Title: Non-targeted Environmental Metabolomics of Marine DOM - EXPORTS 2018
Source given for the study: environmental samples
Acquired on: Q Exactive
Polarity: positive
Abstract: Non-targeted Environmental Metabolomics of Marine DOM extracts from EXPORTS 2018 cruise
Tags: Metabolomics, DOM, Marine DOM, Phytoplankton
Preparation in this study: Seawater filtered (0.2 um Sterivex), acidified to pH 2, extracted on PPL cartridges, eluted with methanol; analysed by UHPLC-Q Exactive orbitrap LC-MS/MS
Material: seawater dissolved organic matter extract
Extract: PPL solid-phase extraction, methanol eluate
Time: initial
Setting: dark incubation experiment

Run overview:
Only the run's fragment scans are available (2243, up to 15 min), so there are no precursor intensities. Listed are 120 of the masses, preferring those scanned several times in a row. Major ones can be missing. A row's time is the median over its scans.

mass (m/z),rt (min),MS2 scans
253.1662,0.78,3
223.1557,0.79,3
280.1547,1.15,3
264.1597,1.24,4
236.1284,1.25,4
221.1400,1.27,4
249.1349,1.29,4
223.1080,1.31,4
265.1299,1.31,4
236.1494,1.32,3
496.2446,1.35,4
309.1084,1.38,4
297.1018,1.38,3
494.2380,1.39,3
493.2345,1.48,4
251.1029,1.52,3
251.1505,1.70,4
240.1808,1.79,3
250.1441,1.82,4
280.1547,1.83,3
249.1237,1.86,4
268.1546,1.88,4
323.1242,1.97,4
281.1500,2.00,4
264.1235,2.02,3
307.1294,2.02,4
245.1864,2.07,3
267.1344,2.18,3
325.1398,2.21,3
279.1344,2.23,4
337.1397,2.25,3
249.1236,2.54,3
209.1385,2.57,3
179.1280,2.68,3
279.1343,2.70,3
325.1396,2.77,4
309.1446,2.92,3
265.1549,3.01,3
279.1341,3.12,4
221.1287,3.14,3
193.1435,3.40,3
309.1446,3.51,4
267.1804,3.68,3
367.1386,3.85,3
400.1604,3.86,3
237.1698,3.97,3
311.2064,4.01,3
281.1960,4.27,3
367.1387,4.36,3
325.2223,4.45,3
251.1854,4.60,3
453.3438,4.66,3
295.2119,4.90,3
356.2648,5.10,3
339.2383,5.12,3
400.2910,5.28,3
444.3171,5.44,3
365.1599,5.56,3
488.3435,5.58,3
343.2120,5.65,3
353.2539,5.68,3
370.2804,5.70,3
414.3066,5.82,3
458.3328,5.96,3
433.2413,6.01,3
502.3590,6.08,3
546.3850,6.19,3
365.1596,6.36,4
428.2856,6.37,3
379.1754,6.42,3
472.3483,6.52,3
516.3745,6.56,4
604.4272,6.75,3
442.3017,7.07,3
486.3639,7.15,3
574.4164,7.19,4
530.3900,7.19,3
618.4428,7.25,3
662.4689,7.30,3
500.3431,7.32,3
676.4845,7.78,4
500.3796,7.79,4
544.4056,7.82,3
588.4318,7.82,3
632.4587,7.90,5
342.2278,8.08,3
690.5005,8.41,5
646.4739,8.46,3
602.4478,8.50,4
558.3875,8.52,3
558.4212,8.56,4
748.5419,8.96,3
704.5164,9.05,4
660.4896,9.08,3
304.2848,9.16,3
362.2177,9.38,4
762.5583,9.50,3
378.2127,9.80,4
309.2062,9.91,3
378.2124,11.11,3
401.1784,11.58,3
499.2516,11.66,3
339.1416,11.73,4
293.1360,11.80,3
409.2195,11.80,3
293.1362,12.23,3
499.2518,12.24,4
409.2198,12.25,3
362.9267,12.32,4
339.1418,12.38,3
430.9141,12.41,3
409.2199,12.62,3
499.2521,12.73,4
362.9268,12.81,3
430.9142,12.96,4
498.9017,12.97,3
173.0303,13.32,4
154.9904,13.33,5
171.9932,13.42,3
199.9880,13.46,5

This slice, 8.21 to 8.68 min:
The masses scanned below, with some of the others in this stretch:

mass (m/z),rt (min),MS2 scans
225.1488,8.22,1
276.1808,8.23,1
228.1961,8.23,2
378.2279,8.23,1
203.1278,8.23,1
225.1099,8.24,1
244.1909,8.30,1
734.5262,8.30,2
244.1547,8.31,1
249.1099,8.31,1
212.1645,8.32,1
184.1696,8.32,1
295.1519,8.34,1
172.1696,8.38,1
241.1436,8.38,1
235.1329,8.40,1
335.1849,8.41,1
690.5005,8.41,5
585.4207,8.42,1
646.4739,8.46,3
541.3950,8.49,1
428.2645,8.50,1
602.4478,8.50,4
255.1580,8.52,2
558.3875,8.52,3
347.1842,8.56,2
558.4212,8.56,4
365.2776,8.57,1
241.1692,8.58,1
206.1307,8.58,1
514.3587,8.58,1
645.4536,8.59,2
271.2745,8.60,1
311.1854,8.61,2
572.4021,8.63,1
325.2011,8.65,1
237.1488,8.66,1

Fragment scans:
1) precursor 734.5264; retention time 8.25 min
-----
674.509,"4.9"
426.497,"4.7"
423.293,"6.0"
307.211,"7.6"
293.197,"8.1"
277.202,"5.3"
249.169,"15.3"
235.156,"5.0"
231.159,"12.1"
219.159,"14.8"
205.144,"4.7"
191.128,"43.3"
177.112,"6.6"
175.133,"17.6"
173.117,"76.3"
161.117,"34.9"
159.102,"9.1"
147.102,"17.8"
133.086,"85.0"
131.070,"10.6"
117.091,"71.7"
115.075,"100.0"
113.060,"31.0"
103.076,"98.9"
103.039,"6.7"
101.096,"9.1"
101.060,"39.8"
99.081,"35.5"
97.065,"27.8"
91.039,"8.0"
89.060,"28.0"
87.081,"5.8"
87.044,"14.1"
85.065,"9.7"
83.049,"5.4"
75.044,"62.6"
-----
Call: Tentative composition C35H76NO14+. Confidence 0.65.
Fragment ions: m/z 307.211 C15H31O6+; m/z 293.197 C14H29O6+; m/z 277.202 C14H29O5+; m/z 249.169 C12H25O5+; m/z 231.159 C12H23O4+; m/z 219.159 C11H23O4+; m/z 205.144 C10H21O4+; m/z 191.128 C9H19O4+; m/z 177.112 C8H17O4+; m/z 175.133 C9H19O3+; m/z 173.117 C9H17O3+; m/z 161.117 C8H17O3+; m/z 159.102 C8H15O3+; m/z 147.102 C7H15O3+; m/z 133.086 C6H13O3+; m/z 131.070 C6H11O3+; m/z 117.091 C6H13O2+; m/z 115.075 C6H11O2+; m/z 113.060 C6H9O2+; m/z 103.076 C5H11O2+; m/z 103.039 C4H7O3+; m/z 101.096 C6H13O+; m/z 101.060 C5H9O2+; m/z 99.081 C6H11O+; m/z 97.065 C6H9O+; m/z 91.039 C3H7O3+; m/z 89.060 C4H9O2+; m/z 87.081 C5H11O+; m/z 87.044 C4H7O2+; m/z 85.065 C5H9O+; m/z 83.049 C5H7O+; m/z 75.044 C3H7O2+

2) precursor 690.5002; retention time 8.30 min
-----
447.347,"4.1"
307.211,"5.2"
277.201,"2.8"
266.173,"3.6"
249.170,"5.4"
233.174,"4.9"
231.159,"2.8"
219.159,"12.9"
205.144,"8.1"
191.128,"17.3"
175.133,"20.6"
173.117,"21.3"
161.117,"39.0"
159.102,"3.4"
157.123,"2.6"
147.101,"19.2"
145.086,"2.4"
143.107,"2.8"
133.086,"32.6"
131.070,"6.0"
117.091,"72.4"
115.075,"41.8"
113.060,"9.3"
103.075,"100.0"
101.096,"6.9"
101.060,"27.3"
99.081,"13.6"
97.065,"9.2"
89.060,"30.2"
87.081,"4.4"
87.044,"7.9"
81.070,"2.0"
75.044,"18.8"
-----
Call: Ion C33H72NO13+, likely [M+NH4]+ of C33H68O13; structure open. Confidence 0.76.
Fragment ions: m/z 307.211 C15H31O6+; m/z 249.170 C12H25O5+; m/z 233.174 C12H25O4+; m/z 219.159 C11H23O4+; m/z 205.144 C10H21O4+; m/z 191.128 C9H19O4+; m/z 175.133 C9H19O3+; m/z 173.117 C9H17O3+; m/z 161.117 C8H17O3+; m/z 147.101 C7H15O3+; m/z 133.086 C6H13O3+; m/z 131.070 C6H11O3+; m/z 117.091 C6H13O2+; m/z 115.075 C6H11O2+; m/z 113.060 C6H9O2+; m/z 103.075 C5H11O2+; m/z 101.096 C6H13O+; m/z 101.060 C5H9O2+; m/z 99.081 C6H11O+; m/z 97.065 C6H9O+; m/z 89.060 C4H9O2+; m/z 87.081 C5H11O+; m/z 87.044 C4H7O2+; m/z 75.044 C3H7O2+

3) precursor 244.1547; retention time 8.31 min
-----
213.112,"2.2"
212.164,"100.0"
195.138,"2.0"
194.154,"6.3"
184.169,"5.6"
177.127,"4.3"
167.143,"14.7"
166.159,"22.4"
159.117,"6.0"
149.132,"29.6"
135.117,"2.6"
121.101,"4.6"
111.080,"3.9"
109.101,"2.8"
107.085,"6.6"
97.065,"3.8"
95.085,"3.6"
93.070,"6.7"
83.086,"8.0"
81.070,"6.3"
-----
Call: Tentative composition C12H22NO4+. This scan alone may not settle the call.

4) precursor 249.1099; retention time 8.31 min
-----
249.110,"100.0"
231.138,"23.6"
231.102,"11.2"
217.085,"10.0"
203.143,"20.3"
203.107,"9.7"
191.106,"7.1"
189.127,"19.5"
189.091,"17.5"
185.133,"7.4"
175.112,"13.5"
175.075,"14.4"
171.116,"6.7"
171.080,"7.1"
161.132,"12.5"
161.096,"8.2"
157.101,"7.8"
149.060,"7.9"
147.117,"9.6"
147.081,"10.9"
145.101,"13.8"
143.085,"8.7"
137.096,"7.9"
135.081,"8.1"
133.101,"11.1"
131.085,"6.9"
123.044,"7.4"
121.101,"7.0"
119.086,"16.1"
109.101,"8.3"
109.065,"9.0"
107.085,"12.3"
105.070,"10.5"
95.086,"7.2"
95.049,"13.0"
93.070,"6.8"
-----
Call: Ion C12H18NaO4+, likely [M+Na]+ of C12H18O4; structure open. Another ion of the same compound would help confirm this. Confidence 0.75.
Fragment ions: m/z 249.110 C12H18NaO4+ (precursor); m/z 191.106 C12H15O2+; m/z 189.091 C12H13O2+; m/z 175.112 C12H15O+; m/z 175.075 C11H11O2+; m/z 171.080 C12H11O+; m/z 161.096 C11H13O+; m/z 157.101 C12H13+; m/z 149.060 C9H9O2+; m/z 147.117 C11H15+; m/z 147.081 C10H11O+; m/z 145.101 C11H13+; m/z 143.085 C11H11+; m/z 137.096 C9H13O+; m/z 135.081 C9H11O+; m/z 133.101 C10H13+; m/z 131.085 C10H11+; m/z 123.044 C7H7O2+; m/z 121.101 C9H13+; m/z 119.086 C9H11+; m/z 109.101 C8H13+; m/z 109.065 C7H9O+; m/z 107.085 C8H11+; m/z 105.070 C8H9+; m/z 95.086 C7H11+; m/z 95.049 C6H7O+; m/z 93.070 C7H9+

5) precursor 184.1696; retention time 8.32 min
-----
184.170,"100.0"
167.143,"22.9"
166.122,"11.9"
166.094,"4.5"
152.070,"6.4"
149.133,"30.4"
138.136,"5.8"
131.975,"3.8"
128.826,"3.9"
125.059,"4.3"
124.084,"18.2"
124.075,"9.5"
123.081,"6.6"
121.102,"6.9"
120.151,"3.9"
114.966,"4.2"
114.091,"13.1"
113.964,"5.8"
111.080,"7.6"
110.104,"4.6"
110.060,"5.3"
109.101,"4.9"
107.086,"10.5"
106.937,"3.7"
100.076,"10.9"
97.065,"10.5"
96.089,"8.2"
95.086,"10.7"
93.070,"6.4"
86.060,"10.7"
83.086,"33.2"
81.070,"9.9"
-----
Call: Ion C11H22NO+, likely [M+H]+ of C11H21NO; structure open. Confidence 0.84.
Fragment ions: m/z 184.170 C11H22NO+ (precursor); m/z 167.143 C11H19O+; m/z 149.133 C11H17+; m/z 121.102 C9H13+; m/z 114.091 C6H12NO+; m/z 111.080 C7H11O+; m/z 109.101 C8H13+; m/z 107.086 C8H11+; m/z 100.076 C5H10NO+; m/z 97.065 C6H9O+; m/z 95.086 C7H11+; m/z 93.070 C7H9+; m/z 86.060 C4H8NO+; m/z 83.086 C6H11+; m/z 81.070 C6H9+

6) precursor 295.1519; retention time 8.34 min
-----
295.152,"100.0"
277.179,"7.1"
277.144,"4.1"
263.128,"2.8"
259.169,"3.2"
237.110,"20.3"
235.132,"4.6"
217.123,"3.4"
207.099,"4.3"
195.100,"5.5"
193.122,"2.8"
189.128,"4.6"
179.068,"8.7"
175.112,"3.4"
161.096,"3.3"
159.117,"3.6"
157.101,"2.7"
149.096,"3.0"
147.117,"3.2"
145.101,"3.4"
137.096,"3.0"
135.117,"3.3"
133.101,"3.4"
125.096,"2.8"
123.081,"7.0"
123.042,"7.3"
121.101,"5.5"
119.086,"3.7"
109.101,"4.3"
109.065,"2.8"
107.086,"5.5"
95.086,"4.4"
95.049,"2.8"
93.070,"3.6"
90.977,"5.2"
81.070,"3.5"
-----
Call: Ion formula C14H24NaO5+; adduct and structure open. Another ion of the same compound would help confirm this. Confidence 0.92.
Fragment ions: m/z 295.152 C14H24NaO5+ (precursor); m/z 237.110 C11H18NaO4+; m/z 235.132 C14H19O3+; m/z 217.123 C14H17O2+; m/z 207.099 C10H16NaO3+; m/z 195.100 C9H16NaO3+; m/z 193.122 C12H17O2+; m/z 189.128 C13H17O+; m/z 179.068 C8H12NaO3+; m/z 175.112 C12H15O+; m/z 161.096 C11H13O+; m/z 159.117 C12H15+; m/z 157.101 C12H13+; m/z 149.096 C10H13O+; m/z 147.117 C11H15+; m/z 145.101 C11H13+; m/z 137.096 C9H13O+; m/z 135.117 C10H15+; m/z 133.101 C10H13+; m/z 125.096 C8H13O+; m/z 123.081 C8H11O+; m/z 123.042 C5H8NaO2+; m/z 121.101 C9H13+; m/z 119.086 C9H11+; m/z 109.101 C8H13+; m/z 109.065 C7H9O+; m/z 107.086 C8H11+; m/z 95.086 C7H11+; m/z 95.049 C6H7O+; m/z 93.070 C7H9+; m/z 81.070 C6H9+

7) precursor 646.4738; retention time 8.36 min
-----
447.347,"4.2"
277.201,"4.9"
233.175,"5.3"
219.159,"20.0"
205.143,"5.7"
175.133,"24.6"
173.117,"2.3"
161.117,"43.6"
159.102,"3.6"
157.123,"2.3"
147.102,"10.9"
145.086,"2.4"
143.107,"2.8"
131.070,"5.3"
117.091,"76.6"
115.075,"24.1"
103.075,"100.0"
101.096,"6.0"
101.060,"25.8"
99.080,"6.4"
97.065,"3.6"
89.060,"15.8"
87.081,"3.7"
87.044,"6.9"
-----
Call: Ion C31H68NO12+, likely [M+NH4]+ of C31H64O12; structure open. Confidence 0.83.
Fragment ions: m/z 277.201 C14H29O5+; m/z 233.175 C12H25O4+; m/z 219.159 C11H23O4+; m/z 205.143 C10H21O4+; m/z 175.133 C9H19O3+; m/z 161.117 C8H17O3+; m/z 147.102 C7H15O3+; m/z 131.070 C6H11O3+; m/z 117.091 C6H13O2+; m/z 115.075 C6H11O2+; m/z 103.075 C5H11O2+; m/z 101.096 C6H13O+; m/z 101.060 C5H9O2+; m/z 99.080 C6H11O+; m/z 89.060 C4H9O2+; m/z 87.044 C4H7O2+

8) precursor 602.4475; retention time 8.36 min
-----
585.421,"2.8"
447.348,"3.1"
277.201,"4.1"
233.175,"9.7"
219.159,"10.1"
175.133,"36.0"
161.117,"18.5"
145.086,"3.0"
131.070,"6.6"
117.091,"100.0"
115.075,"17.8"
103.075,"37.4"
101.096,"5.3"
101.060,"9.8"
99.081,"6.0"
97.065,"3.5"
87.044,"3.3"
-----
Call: Ion C29H64NO11+, likely [M+NH4]+ of C29H60O11; structure open. Confidence 0.98.
Fragment ions: m/z 277.201 C14H29O5+; m/z 233.175 C12H25O4+; m/z 219.159 C11H23O4+; m/z 175.133 C9H19O3+; m/z 161.117 C8H17O3+; m/z 131.070 C6H11O3+; m/z 117.091 C6H13O2+; m/z 115.075 C6H11O2+; m/z 103.075 C5H11O2+; m/z 101.096 C6H13O+; m/z 101.060 C5H9O2+; m/z 99.081 C6H11O+

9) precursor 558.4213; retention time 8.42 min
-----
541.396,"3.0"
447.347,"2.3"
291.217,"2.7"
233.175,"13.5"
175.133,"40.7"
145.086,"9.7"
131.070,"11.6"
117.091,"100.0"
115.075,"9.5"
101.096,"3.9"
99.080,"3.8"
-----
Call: Tentatively PPG (9), CC(O)COC(C)COC(C)COC(C)COC(C)COC(C)COC(C)COC(C)COC(C)CO (C27H56O10, [M+NH4]+). Confidence 0.67. Class: Organooxygen compounds.
Fragment ions: m/z 233.175 C12H25O4+; m/z 175.133 C9H19O3+; m/z 145.086 C7H13O3+; m/z 131.070 C6H11O3+; m/z 117.091 C6H13O2+; m/z 115.075 C6H11O2+
Structure candidates for C27H56O10 [M+NH4]+, most likely first: PPG (9), CC(O)COC(C)COC(C)COC(C)COC(C)COC(C)COC(C)COC(C)COC(C)CO: 67%; other: 33%

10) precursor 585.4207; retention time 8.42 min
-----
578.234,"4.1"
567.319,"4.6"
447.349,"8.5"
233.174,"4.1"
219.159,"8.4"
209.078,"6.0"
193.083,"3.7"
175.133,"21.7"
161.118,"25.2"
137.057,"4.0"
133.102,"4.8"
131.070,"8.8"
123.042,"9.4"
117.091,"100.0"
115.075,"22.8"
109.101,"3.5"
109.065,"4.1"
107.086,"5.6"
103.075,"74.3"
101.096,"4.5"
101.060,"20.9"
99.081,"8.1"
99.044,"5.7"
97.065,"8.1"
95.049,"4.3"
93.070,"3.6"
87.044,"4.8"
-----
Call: Appears at about the same time as scan 8, and the two masses fit one molecule, C29H60O11, as [M+NH4]+ there and [M+H]+ here. The ion is then C29H61O11+.
Fragment ions: m/z 219.159 C11H23O4+; m/z 175.133 C9H19O3+; m/z 161.118 C8H17O3+; m/z 117.091 C6H13O2+; m/z 115.075 C6H11O2+; m/z 103.075 C5H11O2+; m/z 101.096 C6H13O+; m/z 101.060 C5H9O2+; m/z 99.081 C6H11O+

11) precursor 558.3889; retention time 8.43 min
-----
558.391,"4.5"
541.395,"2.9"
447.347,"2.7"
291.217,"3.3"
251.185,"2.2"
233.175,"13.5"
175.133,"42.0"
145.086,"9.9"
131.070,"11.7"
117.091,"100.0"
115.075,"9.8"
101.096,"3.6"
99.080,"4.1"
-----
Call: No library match. Ranked ion formulas (unconfirmed): C28H58NNaO6P+ 0.29; C32H52N3O5+ 0.09. Low-mass fragments fit 145.086 C7H13O3+, 131.070 C6H11O3+, 117.091 C6H13O2+, 115.075 C6H11O2+.

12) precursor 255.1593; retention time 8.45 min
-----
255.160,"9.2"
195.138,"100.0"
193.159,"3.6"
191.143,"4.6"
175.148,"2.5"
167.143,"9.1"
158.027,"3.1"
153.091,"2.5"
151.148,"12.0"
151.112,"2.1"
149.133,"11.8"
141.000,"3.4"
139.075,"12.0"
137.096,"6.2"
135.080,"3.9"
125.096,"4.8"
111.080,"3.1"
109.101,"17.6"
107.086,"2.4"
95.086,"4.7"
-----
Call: Ion formula C14H23O4+; adduct and structure open. Confidence 0.99.
Fragment ions: m/z 255.160 C14H23O4+ (precursor); m/z 195.138 C12H19O2+; m/z 191.143 C13H19O+; m/z 167.143 C11H19O+; m/z 151.148 C11H19+; m/z 149.133 C11H17+; m/z 139.075 C8H11O2+; m/z 137.096 C9H13O+; m/z 125.096 C8H13O+; m/z 109.101 C8H13+; m/z 95.086 C7H11+

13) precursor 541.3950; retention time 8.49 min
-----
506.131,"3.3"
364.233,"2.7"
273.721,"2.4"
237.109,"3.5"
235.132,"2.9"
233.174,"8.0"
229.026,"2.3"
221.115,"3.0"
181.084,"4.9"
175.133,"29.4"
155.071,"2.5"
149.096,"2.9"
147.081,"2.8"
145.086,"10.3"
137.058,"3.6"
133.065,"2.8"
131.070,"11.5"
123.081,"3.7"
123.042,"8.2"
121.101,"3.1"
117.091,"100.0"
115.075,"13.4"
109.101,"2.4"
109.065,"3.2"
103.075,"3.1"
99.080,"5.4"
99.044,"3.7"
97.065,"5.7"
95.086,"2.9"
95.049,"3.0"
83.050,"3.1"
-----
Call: Comes out with scan 9, and together they fit one molecule, C27H56O10, as [M+NH4]+ there and [M+H]+ here. Tentatively PPG (9), CC(O)COC(C)COC(C)COC(C)COC(C)COC(C)COC(C)COC(C)COC(C)CO (C27H56O10, [M+H]+). Confidence 0.64. Class: Organooxygen compounds.
Fragment ions: m/z 233.174 C12H25O4+; m/z 175.133 C9H19O3+; m/z 145.086 C7H13O3+; m/z 131.070 C6H11O3+; m/z 117.091 C6H13O2+; m/z 115.075 C6H11O2+; m/z 99.080 C6H11O+; m/z 97.065 C6H9O+
Structure candidates for C27H56O10 [M+H]+, most likely first: PPG (9), CC(O)COC(C)COC(C)COC(C)COC(C)COC(C)COC(C)COC(C)COC(C)CO: 64%; other: 36%

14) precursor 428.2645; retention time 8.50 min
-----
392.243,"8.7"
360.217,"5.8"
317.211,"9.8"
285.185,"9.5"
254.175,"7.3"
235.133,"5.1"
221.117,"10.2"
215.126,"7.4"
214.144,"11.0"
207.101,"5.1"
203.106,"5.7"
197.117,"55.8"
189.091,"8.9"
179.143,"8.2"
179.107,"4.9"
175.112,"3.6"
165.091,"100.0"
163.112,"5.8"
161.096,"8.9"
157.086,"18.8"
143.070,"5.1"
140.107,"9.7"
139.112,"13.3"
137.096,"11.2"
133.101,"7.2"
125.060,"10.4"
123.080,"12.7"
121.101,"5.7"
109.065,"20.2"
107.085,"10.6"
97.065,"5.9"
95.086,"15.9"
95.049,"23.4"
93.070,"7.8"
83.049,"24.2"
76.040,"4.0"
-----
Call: Ion formula C22H38NO7+; adduct and structure open. Confidence 1.00.
Fragment ions: m/z 392.243 C22H34NO5+; m/z 360.217 C21H30NO4+; m/z 317.211 C20H29O3+; m/z 285.185 C19H25O2+; m/z 254.175 C14H24NO3+; m/z 235.133 C14H19O3+; m/z 221.117 C13H17O3+; m/z 214.144 C11H20NO3+; m/z 207.101 C12H15O3+; m/z 203.106 C13H15O2+; m/z 197.117 C11H17O3+; m/z 189.091 C12H13O2+; m/z 179.143 C12H19O+; m/z 179.107 C11H15O2+; m/z 165.091 C10H13O2+; m/z 163.112 C11H15O+; m/z 161.096 C11H13O+; m/z 157.086 C8H13O3+; m/z 143.070 C7H11O3+; m/z 140.107 C8H14NO+; m/z 139.112 C9H15O+; m/z 137.096 C9H13O+; m/z 133.101 C10H13+; m/z 125.060 C7H9O2+; m/z 123.080 C8H11O+; m/z 121.101 C9H13+; m/z 109.065 C7H9O+; m/z 107.085 C8H11+; m/z 97.065 C6H9O+; m/z 95.086 C7H11+; m/z 95.049 C6H7O+; m/z 93.070 C7H9+; m/z 83.049 C5H7O+

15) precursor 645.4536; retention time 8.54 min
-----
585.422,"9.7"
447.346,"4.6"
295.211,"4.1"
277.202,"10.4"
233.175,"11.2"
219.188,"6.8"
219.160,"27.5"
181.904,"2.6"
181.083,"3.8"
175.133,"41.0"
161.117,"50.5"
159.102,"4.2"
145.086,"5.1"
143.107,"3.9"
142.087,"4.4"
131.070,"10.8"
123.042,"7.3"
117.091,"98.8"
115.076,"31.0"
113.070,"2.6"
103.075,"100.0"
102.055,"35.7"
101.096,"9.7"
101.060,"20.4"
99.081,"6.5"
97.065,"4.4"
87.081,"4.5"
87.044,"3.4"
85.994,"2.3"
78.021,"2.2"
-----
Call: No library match. Formula: undetermined. Low-mass fragments fit 161.117 C8H17O3+, 145.086 C7H13O3+, 131.070 C6H11O3+, 117.091 C6H13O2+, 115.076 C6H11O2+, 103.075 C5H11O2+, 102.055 C4H8NO2+, 101.096 C6H13O+, 101.060 C5H9O2+, 99.081 C6H11O+.

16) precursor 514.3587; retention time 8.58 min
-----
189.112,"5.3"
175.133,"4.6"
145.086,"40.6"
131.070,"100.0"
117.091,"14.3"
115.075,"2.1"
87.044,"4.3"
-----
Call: Ion C24H52NO10+, likely [M+NH4]+ of C24H48O10; structure open. Confidence 0.94. Class: Organooxygen compounds.
Fragment ions: m/z 189.112 C9H17O4+; m/z 175.133 C9H19O3+; m/z 145.086 C7H13O3+; m/z 131.070 C6H11O3+; m/z 117.091 C6H13O2+; m/z 87.044 C4H7O2+
Structure candidates for C24H48O10 [M+NH4]+, most likely first: CC(O)COC(C)COC(C)COC(C)COC(C)COC(C)COC(C)COC(C)C(=O)O (in silico): 13%; CC(O)COC(C)COC(C)COC(C)COC(C)COC(C)COC(C)COCCC(=O)O: 10%; CC(O)COC(C)COC(C)COC(C)C(=O)OC(C)COC(C)COC(C)COC(C)CO: 4%; other: 73%

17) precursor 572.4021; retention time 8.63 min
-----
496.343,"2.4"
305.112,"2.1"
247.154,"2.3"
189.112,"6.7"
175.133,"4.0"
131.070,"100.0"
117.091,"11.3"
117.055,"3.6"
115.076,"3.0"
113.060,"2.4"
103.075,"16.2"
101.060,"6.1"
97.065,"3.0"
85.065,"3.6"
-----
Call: Ion C27H58NO11+, likely [M+NH4]+ of C27H54O11; structure open. Confidence 0.98. Class: Organooxygen compounds.
Fragment ions: m/z 189.112 C9H17O4+; m/z 175.133 C9H19O3+; m/z 131.070 C6H11O3+; m/z 117.091 C6H13O2+; m/z 103.075 C5H11O2+; m/z 101.060 C5H9O2+
Structure candidates for C27H54O11 [M+NH4]+, most likely first: CC(O)COC(C)COC(C)COC(C)COC(C)COC(C)COC(C)COC(C)COC(C)C(=O)O (in silico): 21%; CC(O)COC(C)COC(C)COC(C)C(=O)OC(C)COC(C)COC(C)COC(C)COC(C)CO: 6%; CC(O)COC(C)COC(C)COC(C)COC(C)COC(C)COC(C)COC(C)COCCC(=O)O: 4%; other: 69%

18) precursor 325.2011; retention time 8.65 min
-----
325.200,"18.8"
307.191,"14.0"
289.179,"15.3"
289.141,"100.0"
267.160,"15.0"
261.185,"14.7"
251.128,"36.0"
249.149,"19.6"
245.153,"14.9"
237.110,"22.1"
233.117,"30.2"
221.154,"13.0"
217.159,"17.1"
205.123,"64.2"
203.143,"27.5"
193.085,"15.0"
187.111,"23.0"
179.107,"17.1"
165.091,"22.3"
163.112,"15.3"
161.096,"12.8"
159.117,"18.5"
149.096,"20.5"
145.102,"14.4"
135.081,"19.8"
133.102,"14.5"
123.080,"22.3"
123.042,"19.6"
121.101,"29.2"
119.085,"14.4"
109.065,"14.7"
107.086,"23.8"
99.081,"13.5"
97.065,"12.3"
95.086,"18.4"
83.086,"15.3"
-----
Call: Ion formula C18H29O5+; adduct and structure open. Confidence 0.99.
Fragment ions: m/z 325.200 C18H29O5+ (precursor); m/z 307.191 C18H27O4+; m/z 289.179 C18H25O3+; m/z 267.160 C15H23O4+; m/z 261.185 C17H25O2+; m/z 251.128 C14H19O4+; m/z 249.149 C15H21O3+; m/z 245.153 C16H21O2+; m/z 221.154 C14H21O2+; m/z 217.159 C15H21O+; m/z 205.123 C13H17O2+; m/z 203.143 C14H19O+; m/z 179.107 C11H15O2+; m/z 165.091 C10H13O2+; m/z 163.112 C11H15O+; m/z 161.096 C11H13O+; m/z 159.117 C12H15+; m/z 149.096 C10H13O+; m/z 145.102 C11H13+; m/z 135.081 C9H11O+; m/z 133.102 C10H13+; m/z 123.080 C8H11O+; m/z 121.101 C9H13+; m/z 119.085 C9H11+; m/z 109.065 C7H9O+; m/z 107.086 C8H11+; m/z 99.081 C6H11O+; m/z 97.065 C6H9O+; m/z 95.086 C7H11+; m/z 83.086 C6H11+
Structure candidates for C18H28O5 [M+H]+, most likely first: CC(=O)CC1OC2OC3(C)CCC4C(C)CCC(C1C)C24OO3: 9%; CC(C)C1C(=O)OC2OC3(C)CCC4C(C)CCC1(C)C24OO3: 3%; other: 88%

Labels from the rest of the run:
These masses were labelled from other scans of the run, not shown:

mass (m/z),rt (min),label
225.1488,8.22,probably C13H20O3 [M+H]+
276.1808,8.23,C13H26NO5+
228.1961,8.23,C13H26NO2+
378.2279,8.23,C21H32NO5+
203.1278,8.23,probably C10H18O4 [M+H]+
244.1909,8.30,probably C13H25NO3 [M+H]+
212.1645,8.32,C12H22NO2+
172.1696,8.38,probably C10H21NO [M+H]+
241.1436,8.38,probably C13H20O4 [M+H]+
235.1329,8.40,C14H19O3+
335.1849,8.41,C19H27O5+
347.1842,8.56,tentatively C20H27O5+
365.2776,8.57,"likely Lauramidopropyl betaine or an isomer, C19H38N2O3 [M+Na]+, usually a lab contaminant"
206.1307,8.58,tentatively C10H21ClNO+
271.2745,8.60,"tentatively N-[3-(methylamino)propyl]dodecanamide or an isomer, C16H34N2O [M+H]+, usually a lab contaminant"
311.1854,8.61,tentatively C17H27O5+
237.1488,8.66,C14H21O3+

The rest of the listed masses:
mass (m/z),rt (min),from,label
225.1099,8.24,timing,probably [M+Na]+ of the molecule that gives 203.1278 (C10H18O4)
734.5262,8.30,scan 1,tentatively C35H76NO14+
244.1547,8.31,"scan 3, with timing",probably [M+NH4]+ of the molecule that gives 249.1099 (C12H18O4)
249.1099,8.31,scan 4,probably C12H18O4 [M+Na]+
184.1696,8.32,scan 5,probably C11H21NO [M+H]+
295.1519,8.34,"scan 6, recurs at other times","probably C14H24NaO5+ (perhaps background, or a peak's tail)"
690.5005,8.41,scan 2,probably C33H68O13 [M+NH4]+
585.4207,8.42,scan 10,probably C29H60O11 [M+H]+
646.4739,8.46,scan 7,probably C31H64O12 [M+NH4]+
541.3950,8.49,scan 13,"tentatively PPG (9), C27H56O10 [M+H]+, usually a lab contaminant"
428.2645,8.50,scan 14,C22H38NO7+
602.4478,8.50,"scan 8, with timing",probably [M+NH4]+ of the molecule that gives 585.4207 (C29H60O11)
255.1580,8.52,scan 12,C14H23O4+
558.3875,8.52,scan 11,not assigned
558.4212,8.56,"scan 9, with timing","probably [M+NH4]+ of the molecule that gives 541.3950 (tentatively PPG (9)), usually a lab contaminant"
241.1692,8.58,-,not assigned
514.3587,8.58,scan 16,probably C24H48O10 [M+NH4]+
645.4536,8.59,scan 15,not assigned
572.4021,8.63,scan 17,probably C27H54O11 [M+NH4]+
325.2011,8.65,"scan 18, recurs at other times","C18H29O5+ (perhaps background, or a peak's tail)"

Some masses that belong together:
- At 8.23 min, 2 masses probably come from one molecule, C10H18O4: 203.1278 [M+H]+ and 225.1099 [M+Na]+.
- At 8.31 min, 2 masses probably come from one molecule, C12H18O4: 249.1099 [M+Na]+ and 244.1547 [M+NH4]+.
- At 8.42 min, 2 masses probably come from one molecule, C29H60O11: 585.4207 [M+H]+ and 602.4478 [M+NH4]+.
- At 8.49 min, 2 masses probably come from one molecule, tentatively PPG (9) (C27H56O10), usually a lab contaminant: 541.3950 [M+H]+ and 558.4212 [M+NH4]+.